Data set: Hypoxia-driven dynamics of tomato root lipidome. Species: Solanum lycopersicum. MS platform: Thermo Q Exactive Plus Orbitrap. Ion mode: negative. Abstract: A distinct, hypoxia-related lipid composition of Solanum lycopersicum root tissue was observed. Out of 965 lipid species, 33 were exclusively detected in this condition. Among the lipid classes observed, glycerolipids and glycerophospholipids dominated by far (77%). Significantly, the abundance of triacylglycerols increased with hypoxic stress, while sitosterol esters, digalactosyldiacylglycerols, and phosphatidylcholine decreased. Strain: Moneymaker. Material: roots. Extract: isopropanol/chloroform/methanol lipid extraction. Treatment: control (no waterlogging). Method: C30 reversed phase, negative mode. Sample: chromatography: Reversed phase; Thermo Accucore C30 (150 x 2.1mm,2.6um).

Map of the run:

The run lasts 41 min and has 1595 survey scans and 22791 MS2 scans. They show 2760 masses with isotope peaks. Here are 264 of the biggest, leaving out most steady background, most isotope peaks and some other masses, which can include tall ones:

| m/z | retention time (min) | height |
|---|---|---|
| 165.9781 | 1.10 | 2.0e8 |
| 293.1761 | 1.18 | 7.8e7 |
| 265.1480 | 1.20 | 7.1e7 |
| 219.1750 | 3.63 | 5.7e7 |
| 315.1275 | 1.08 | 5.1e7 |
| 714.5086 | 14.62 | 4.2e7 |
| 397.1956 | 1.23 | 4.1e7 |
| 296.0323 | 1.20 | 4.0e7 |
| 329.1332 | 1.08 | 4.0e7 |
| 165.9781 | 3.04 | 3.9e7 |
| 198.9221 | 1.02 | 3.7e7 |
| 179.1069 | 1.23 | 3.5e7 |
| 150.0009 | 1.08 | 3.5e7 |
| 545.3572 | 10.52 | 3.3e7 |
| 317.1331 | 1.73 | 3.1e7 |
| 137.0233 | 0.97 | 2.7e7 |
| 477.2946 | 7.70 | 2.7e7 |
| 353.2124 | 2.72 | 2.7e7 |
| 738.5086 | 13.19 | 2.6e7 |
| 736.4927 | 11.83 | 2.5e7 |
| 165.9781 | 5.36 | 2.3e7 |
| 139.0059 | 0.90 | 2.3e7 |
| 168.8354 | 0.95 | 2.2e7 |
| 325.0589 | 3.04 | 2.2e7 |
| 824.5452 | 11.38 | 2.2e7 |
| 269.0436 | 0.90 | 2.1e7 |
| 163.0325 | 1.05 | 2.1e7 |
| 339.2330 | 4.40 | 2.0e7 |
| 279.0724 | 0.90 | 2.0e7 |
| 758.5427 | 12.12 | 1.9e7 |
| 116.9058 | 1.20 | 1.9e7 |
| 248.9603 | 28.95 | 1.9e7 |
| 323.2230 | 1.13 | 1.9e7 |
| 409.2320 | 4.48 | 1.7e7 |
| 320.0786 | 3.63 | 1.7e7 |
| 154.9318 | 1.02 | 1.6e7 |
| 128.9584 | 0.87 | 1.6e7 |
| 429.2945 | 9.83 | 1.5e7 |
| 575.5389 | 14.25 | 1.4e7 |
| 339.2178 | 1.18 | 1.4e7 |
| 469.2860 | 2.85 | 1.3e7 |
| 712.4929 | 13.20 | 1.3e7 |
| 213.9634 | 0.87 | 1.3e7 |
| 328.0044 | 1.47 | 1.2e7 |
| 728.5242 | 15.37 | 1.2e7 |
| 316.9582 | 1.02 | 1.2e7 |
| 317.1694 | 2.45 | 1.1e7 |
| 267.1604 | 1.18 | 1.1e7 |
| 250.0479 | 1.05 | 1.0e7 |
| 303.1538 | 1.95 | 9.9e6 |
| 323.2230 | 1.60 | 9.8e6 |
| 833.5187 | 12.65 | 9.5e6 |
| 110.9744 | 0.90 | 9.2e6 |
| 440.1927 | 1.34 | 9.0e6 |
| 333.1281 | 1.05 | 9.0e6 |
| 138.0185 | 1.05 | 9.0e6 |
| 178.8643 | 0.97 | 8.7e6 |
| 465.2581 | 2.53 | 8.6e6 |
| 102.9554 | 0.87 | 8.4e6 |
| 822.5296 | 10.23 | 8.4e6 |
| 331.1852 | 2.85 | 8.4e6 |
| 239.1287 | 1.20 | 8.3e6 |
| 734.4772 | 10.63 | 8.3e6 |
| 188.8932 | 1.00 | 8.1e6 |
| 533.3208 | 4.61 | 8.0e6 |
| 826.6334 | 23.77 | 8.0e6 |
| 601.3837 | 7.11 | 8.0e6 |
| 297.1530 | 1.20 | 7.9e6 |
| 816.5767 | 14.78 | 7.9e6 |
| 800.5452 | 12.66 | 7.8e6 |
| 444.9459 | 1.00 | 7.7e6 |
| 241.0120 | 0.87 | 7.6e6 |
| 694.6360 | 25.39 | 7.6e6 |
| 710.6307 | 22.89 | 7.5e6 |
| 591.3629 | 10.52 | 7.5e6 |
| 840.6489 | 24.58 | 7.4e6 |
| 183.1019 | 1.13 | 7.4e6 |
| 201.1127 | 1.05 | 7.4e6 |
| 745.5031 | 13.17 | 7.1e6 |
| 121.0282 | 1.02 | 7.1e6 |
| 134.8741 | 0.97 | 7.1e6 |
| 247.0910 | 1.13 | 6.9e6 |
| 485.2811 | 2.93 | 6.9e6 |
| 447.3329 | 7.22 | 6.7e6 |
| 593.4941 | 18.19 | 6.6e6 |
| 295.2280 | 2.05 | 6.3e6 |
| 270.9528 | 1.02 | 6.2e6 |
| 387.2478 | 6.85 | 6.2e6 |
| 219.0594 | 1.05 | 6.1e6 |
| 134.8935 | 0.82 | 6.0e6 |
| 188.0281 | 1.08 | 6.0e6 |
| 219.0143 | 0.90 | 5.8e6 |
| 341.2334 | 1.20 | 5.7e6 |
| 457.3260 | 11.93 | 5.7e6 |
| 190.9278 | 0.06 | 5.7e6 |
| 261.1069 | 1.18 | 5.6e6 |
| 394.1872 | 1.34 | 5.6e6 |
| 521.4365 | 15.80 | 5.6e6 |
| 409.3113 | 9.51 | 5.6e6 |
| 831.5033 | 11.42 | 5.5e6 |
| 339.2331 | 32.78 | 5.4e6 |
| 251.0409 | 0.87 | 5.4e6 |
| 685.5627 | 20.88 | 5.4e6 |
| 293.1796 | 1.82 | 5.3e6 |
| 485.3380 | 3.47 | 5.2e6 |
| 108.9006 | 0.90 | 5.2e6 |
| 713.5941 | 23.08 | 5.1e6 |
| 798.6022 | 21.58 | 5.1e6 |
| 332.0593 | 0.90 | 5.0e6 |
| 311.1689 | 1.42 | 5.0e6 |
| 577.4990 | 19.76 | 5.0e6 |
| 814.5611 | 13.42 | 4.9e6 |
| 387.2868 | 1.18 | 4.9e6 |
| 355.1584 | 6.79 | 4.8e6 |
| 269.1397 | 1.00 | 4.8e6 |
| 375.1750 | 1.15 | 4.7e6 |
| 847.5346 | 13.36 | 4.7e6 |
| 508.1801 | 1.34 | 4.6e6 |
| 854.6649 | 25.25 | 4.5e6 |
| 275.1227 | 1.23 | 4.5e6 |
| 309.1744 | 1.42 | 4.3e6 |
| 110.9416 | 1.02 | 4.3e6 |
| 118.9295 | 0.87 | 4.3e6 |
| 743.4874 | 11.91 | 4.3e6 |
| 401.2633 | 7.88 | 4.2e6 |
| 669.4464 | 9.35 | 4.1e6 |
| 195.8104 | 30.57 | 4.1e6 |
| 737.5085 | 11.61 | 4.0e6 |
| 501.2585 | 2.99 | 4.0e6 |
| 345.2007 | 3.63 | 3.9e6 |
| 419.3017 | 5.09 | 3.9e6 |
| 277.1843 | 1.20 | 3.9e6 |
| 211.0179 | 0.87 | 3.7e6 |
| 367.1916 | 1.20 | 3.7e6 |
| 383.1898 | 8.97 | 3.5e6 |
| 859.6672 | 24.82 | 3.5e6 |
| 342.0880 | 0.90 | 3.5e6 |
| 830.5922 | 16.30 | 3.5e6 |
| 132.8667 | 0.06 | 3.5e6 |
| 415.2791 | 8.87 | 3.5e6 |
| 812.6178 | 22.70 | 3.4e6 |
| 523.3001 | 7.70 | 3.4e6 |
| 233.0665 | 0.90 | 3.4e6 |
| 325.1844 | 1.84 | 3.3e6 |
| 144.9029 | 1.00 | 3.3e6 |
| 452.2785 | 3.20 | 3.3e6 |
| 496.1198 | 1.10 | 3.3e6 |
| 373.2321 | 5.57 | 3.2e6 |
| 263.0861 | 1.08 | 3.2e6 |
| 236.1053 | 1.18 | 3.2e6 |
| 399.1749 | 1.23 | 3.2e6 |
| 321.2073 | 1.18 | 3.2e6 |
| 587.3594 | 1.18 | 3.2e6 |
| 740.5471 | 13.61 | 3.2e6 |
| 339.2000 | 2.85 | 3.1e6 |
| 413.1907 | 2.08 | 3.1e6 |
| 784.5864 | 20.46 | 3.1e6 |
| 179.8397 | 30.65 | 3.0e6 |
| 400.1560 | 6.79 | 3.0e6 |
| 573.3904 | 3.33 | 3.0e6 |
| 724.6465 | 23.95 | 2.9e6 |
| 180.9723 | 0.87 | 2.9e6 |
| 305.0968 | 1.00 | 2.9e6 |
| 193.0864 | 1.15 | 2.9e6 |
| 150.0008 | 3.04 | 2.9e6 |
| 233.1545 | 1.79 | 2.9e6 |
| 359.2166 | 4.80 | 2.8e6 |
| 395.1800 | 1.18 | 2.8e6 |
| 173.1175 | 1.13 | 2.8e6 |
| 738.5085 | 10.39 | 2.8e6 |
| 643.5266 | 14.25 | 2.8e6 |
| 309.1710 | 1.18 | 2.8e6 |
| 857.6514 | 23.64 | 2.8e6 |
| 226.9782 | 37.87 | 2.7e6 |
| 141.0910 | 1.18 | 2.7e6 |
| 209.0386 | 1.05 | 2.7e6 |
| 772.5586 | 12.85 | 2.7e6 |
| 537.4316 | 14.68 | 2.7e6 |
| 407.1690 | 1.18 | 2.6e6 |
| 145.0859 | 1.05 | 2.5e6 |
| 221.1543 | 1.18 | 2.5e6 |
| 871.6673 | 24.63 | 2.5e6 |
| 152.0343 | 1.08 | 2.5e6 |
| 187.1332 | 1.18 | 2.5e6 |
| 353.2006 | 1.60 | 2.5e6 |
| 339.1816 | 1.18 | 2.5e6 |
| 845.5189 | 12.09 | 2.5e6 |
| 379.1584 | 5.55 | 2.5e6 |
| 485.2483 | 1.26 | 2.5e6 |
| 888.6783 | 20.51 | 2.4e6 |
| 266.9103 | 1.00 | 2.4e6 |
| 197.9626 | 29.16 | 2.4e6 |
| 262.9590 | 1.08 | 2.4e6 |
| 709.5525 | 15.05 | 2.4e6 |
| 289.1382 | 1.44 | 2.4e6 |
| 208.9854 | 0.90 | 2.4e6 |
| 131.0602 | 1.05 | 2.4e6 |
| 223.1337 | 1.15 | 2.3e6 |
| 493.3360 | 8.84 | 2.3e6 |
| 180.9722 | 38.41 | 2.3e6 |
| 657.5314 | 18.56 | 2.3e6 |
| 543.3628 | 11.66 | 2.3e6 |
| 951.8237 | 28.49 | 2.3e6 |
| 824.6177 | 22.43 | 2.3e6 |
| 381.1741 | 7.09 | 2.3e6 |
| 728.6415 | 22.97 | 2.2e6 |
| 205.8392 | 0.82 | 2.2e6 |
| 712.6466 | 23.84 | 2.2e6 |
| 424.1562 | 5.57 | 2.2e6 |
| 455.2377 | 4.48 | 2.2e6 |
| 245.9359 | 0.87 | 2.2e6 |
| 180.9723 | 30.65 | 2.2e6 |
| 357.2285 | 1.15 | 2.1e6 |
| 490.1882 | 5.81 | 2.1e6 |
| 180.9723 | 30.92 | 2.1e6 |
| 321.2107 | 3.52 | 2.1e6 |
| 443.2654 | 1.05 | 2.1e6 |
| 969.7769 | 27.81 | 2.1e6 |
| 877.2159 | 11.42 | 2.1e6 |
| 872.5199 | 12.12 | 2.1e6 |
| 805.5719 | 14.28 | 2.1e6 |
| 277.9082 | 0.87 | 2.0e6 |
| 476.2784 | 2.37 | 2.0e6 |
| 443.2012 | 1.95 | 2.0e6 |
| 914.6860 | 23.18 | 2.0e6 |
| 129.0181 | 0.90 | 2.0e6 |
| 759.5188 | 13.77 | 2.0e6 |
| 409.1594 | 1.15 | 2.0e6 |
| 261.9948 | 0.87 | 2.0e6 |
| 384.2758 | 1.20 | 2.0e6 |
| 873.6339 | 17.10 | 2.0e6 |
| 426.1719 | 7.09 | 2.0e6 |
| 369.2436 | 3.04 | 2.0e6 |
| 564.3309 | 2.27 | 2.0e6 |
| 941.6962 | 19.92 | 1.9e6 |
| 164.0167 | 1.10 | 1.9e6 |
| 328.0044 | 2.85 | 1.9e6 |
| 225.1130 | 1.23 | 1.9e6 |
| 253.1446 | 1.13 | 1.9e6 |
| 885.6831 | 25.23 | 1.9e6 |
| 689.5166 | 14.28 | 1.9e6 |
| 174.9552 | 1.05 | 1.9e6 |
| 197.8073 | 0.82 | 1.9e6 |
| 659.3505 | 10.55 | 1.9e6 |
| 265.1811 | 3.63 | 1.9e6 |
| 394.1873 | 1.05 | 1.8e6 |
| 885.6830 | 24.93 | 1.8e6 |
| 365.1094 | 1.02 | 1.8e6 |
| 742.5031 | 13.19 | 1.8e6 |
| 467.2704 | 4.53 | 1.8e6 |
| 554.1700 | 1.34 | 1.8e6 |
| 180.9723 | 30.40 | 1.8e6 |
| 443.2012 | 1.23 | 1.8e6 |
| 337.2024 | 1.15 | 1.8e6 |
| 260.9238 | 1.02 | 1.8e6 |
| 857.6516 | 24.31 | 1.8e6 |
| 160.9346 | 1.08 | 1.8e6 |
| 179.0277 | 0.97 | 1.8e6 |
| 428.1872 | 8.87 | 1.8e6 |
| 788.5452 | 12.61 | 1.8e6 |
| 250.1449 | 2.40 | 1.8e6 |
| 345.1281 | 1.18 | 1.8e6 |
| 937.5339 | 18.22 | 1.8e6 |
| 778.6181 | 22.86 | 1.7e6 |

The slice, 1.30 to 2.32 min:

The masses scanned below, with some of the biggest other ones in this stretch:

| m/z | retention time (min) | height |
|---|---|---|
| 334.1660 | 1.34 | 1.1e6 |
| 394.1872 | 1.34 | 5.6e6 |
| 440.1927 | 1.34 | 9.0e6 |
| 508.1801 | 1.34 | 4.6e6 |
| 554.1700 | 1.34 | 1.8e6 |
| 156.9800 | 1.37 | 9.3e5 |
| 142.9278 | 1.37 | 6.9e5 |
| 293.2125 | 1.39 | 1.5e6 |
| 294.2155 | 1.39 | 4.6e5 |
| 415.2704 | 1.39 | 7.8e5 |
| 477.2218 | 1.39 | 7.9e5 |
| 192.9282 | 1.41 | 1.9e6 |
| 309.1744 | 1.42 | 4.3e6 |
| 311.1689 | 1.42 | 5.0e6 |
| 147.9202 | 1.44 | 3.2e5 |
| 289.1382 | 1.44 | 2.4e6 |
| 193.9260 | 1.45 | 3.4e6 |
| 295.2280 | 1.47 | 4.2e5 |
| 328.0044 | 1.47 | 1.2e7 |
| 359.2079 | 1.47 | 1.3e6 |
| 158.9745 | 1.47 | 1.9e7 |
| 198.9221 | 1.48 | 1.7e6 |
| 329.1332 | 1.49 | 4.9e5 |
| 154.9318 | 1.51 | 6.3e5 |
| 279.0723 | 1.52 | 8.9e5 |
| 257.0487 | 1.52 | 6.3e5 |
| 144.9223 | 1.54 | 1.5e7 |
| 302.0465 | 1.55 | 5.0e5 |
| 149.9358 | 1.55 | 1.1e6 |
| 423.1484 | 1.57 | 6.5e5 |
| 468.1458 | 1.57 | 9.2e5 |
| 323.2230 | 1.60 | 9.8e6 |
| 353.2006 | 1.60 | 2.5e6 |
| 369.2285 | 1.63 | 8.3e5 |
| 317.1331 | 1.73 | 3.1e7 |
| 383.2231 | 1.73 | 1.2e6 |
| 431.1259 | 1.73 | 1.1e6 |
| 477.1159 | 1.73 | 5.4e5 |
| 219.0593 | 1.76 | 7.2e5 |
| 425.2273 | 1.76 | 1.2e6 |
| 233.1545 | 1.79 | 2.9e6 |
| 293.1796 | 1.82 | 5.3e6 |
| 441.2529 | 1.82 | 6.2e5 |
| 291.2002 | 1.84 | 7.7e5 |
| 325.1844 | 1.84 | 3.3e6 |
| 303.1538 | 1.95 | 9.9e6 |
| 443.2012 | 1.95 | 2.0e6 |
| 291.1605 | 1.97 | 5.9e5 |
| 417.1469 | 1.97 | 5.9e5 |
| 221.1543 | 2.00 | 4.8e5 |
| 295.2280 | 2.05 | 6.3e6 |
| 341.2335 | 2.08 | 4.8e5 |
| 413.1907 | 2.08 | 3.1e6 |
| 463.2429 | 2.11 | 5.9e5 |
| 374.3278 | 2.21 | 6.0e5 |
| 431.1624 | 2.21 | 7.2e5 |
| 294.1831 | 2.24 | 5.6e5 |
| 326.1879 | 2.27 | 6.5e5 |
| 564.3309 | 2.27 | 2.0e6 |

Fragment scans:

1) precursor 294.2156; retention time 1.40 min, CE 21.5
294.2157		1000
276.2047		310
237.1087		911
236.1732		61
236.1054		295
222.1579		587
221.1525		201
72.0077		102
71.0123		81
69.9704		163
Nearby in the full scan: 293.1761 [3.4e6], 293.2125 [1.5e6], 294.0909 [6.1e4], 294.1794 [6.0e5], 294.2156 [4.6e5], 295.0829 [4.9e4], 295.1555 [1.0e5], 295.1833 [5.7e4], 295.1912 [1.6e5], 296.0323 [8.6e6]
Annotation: Composition C18H29O3-; not identified further. What was isolated is the M+1 isotope of that ion. The spectrum may be mixed.

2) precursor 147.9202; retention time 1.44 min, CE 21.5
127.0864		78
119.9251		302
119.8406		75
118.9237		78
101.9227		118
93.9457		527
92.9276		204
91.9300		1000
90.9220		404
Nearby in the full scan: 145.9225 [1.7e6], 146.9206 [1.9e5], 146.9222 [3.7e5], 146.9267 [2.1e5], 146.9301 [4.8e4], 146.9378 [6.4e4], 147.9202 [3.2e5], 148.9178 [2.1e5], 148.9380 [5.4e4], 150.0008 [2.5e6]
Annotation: Likely inorganic or metal-containing ion.

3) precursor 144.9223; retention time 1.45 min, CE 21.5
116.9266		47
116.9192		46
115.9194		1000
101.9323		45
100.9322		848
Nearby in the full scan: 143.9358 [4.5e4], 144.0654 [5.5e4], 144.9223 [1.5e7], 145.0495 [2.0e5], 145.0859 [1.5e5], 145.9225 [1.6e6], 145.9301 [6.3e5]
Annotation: Likely inorganic or metal-containing ion.

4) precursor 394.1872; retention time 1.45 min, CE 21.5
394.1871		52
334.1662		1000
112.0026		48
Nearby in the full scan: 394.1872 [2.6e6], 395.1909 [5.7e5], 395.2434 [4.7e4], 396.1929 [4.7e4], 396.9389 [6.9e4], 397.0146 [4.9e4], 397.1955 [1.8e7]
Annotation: Ion formula probably C20H28NO7-.
Peak formulas, by exact mass:
  394.1871 C20H28NO7- precursor
  334.1662 C18H24NO5- (C2H4O2 lost)

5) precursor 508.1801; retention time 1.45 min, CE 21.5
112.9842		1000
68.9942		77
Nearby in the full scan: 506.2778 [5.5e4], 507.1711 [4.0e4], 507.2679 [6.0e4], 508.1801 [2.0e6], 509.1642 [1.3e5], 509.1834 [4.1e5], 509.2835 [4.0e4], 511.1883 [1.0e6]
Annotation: Elutes with scan 4, and the two masses fit one molecule, C20H29NO7, as [M-H]- there and [M+CF3COO]- here. Without that clue: Ion formula probably C22H31NNaO11-. Another ion of the same compound would help confirm this.

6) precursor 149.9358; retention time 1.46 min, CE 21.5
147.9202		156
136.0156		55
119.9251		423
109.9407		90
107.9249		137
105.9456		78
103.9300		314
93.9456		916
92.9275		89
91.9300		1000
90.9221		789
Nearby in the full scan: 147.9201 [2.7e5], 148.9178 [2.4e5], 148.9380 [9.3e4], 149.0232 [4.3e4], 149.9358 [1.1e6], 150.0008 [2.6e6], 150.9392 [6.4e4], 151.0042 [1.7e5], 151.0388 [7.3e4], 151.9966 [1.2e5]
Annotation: Likely inorganic or metal-containing ion. The spectrum may be mixed.

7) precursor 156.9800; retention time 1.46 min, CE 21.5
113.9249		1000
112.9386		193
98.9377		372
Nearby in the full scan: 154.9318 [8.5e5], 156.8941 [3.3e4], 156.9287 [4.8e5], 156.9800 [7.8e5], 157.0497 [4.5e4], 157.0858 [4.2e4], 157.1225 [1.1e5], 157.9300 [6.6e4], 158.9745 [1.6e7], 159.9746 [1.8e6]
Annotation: Likely inorganic or metal-containing ion.

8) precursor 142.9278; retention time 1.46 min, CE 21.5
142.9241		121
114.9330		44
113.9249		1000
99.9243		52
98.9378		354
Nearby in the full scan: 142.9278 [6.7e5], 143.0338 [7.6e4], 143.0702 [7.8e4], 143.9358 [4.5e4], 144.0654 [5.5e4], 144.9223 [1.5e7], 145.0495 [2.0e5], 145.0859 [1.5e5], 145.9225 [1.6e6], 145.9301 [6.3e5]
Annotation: Likely inorganic or metal-containing ion.

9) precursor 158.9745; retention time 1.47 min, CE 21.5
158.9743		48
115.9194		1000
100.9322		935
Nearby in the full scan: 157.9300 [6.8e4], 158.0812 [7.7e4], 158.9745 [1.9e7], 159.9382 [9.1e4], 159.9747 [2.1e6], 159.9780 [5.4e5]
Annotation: Likely inorganic or metal-containing ion.

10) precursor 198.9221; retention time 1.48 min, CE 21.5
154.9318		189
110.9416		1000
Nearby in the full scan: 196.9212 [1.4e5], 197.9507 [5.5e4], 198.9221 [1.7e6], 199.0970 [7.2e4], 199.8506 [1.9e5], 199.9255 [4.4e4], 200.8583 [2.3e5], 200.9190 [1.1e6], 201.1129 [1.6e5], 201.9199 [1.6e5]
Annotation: Likely inorganic or metal-containing ion.

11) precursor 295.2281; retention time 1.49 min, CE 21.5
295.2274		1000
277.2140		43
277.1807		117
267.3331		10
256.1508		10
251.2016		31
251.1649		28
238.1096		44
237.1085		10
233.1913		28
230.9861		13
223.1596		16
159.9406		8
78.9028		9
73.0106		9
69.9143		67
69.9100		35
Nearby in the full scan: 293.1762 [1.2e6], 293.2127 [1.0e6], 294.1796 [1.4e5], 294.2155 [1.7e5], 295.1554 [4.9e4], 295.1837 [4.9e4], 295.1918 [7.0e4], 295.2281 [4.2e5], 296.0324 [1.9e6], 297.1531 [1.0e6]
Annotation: Ion formula probably C18H31O3-.

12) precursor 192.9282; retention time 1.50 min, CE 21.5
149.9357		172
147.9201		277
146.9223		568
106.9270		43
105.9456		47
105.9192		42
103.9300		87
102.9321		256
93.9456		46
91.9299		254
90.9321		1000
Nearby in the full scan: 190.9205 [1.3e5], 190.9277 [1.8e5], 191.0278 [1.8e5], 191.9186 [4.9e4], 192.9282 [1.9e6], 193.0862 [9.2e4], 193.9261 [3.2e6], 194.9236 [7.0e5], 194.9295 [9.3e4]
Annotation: Likely inorganic or metal-containing ion.

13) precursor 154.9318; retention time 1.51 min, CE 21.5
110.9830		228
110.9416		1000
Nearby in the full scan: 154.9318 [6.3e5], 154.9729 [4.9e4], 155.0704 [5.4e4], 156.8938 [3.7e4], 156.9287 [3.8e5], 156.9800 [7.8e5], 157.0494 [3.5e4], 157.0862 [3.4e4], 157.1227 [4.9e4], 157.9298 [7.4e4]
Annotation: Likely inorganic or metal-containing ion.

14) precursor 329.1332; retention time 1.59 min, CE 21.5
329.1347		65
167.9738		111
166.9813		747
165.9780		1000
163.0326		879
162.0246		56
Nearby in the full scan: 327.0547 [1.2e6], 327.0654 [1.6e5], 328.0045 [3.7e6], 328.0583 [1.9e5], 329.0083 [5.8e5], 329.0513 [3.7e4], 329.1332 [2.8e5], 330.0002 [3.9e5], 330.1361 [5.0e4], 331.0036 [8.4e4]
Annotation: Ion formula probably C18H21N2O2S-. Some main peaks are unassigned, so the spectrum may be mixed. The spectrum may be mixed.

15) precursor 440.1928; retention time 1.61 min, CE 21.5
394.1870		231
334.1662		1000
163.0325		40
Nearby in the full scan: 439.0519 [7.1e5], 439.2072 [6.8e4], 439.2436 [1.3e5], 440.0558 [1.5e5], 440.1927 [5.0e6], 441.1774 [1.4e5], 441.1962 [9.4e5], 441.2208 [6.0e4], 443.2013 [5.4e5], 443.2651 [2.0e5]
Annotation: Comes out with scan 4, and together they fit one molecule, C20H29NO7, as [M-H]- there and [M+HCOO]- here. That would make the ion C21H30NO9-.
Peak formulas, by exact mass:
  394.1870 C20H28NO7- (CH2O2 lost)
  334.1662 C18H24NO5- (C3H6O4 lost)

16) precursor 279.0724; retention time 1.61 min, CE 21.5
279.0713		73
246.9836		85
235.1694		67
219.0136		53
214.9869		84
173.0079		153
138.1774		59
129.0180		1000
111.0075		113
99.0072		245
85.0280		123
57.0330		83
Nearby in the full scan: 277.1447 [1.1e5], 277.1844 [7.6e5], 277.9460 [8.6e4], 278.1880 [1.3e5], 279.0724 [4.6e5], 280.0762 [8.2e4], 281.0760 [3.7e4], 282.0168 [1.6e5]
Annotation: Composition C10H15O9-; not identified further.

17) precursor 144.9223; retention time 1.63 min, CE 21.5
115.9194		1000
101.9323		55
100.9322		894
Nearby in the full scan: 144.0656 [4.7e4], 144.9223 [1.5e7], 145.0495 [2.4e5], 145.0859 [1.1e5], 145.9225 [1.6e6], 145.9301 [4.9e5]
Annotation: Likely inorganic or metal-containing ion.

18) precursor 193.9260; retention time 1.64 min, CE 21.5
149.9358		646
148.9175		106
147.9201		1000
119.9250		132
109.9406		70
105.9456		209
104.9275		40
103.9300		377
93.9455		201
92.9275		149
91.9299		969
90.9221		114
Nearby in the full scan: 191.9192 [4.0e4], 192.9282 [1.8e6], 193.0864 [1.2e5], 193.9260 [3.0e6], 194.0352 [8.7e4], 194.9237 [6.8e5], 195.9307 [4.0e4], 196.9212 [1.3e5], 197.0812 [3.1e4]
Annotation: Likely inorganic or metal-containing ion.

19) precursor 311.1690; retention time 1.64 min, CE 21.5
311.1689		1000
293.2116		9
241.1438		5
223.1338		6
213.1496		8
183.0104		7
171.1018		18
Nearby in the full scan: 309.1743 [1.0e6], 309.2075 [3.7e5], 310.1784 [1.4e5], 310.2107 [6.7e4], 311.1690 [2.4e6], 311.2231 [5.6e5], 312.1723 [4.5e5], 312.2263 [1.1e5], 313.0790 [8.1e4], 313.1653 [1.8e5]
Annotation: Ion formula probably C17H27O3S-. A better scan would help confirm this.
Peak formulas, by exact mass:
  311.1689 C17H27O3S- precursor
  223.1338 C13H19O3- (C4H8S lost)
  213.1496 C12H21O3- (C5H6S lost)
  171.1018 C9H15O3- (C8H12S lost)

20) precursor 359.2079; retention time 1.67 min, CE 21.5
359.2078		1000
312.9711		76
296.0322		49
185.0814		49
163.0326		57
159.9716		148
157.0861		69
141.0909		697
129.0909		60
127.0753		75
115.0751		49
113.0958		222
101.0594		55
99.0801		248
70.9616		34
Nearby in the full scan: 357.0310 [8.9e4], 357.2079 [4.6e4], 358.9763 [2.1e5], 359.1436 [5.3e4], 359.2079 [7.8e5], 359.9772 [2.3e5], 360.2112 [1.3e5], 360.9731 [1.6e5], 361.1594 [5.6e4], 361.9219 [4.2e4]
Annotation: Ion formula probably C18H31O7-.

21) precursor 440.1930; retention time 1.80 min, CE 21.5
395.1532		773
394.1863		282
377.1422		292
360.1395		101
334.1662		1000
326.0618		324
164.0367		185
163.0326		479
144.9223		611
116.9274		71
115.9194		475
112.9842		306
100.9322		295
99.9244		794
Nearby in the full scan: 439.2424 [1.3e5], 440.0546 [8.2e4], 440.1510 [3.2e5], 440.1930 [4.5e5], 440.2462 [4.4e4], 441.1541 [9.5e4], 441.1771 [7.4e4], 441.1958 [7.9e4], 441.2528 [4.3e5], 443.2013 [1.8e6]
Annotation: This mass peaks at the same time as that of scan 4, and together they fit one molecule, C20H29NO7, as [M-H]- there and [M+HCOO]- here. So this ion is probably C21H30NO9-.

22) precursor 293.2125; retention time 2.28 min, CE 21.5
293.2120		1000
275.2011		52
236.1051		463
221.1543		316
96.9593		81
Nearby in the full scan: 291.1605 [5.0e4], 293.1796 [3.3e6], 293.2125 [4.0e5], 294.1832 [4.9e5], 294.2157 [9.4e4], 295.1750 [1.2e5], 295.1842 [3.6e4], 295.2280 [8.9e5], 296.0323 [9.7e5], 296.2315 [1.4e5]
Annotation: Composition C18H29O3-; not identified further. A better scan would help confirm this. The spectrum may be mixed.

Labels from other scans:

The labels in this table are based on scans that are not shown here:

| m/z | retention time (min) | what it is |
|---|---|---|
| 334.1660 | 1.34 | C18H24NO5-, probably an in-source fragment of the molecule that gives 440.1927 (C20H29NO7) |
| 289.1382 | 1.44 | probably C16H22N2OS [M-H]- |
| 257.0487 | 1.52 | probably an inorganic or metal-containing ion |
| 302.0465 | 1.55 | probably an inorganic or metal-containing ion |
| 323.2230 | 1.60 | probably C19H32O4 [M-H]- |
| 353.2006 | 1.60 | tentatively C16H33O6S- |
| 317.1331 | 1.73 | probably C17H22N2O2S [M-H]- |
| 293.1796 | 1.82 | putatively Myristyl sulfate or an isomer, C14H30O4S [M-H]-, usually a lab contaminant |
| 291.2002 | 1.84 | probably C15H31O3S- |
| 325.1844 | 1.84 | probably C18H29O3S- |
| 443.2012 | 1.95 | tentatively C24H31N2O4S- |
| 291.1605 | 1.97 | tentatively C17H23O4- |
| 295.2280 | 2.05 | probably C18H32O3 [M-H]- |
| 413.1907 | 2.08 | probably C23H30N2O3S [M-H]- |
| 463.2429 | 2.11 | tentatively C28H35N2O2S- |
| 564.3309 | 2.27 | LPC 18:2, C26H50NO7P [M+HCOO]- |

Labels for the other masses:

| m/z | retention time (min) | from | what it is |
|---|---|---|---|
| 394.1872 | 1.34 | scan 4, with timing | probably [M-H]- of the molecule that gives 440.1927 (C20H29NO7) |
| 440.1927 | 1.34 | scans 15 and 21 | C21H30NO9-, which with 394.1872, 508.1801 and 334.1660 fits [M+HCOO]- of C20H29NO7 |
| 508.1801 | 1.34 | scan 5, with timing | probably [M+HCOO+HCOONa]- of the molecule that gives 440.1927 (C20H29NO7) |
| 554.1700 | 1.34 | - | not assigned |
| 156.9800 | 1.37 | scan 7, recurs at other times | probably an inorganic or metal-containing ion (perhaps background, or a peak's tail) |
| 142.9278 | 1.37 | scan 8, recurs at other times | probably an inorganic or metal-containing ion (perhaps background, or a peak's tail) |
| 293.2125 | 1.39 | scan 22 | probably C18H29O3- (the spectrum may be mixed) |
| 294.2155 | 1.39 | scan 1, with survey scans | probably an isotope peak of 293.2125 |
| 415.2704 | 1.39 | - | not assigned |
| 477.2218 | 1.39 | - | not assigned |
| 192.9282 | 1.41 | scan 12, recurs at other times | probably an inorganic or metal-containing ion (perhaps background, or a peak's tail) |
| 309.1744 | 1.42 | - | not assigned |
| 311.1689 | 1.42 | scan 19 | tentatively C17H27O3S- |
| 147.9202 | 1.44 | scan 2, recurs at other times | probably an inorganic or metal-containing ion (perhaps background, or a peak's tail) |
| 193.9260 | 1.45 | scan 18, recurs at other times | probably an inorganic or metal-containing ion (perhaps background, or a peak's tail) |
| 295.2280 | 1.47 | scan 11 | tentatively C18H31O3- |
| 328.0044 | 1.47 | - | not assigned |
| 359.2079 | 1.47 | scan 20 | tentatively C18H31O7- |
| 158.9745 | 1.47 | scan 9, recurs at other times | probably an inorganic or metal-containing ion (perhaps background, or a peak's tail) |
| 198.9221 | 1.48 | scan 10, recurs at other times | probably an inorganic or metal-containing ion (perhaps background, or a peak's tail) |
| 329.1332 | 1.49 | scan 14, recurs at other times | tentatively C18H21N2O2S- (the spectrum may be mixed) (perhaps background, or a peak's tail) |
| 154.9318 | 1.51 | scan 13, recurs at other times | probably an inorganic or metal-containing ion (perhaps background, or a peak's tail) |
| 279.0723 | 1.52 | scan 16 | probably C10H15O9- |
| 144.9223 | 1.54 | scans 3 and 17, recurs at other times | probably an inorganic or metal-containing ion (perhaps background, or a peak's tail) |
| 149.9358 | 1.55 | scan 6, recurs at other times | probably an inorganic or metal-containing ion (perhaps background, or a peak's tail) |
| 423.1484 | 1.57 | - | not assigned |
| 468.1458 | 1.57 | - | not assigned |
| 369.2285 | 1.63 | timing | probably [M+HCOO]- of the molecule that gives 323.2230 (C19H32O4) |
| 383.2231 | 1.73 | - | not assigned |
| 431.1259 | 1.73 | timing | probably [M+CF3COO]- of the molecule that gives 317.1331 (C17H22N2O2S) |
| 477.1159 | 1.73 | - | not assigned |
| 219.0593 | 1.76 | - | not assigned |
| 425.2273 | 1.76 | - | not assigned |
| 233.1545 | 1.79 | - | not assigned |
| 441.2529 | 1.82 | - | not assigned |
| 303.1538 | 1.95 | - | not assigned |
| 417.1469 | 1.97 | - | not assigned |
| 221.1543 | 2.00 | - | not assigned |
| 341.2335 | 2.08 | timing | probably [M+HCOO]- of the molecule that gives 295.2280 (C18H32O3) |
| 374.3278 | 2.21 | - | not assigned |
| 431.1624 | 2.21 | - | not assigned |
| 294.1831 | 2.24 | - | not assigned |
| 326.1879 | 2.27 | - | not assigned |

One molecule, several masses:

- At 1.34 min, 4 masses probably come from one molecule, C20H29NO7: 440.1927 [M+HCOO]-, 394.1872 [M-H]-, 508.1801 [M+HCOO+HCOONa]- and 334.1660 fragment.
- At 1.60 min, 2 masses probably come from one molecule, C19H32O4: 323.2230 [M-H]- and 369.2285 [M+HCOO]-.
- At 1.73 min, 2 masses probably come from one molecule, C17H22N2O2S: 317.1331 [M-H]- and 431.1259 [M+CF3COO]-.
- At 2.05 min, 2 masses probably come from one molecule, C18H32O3: 295.2280 [M-H]- and 341.2335 [M+HCOO]-.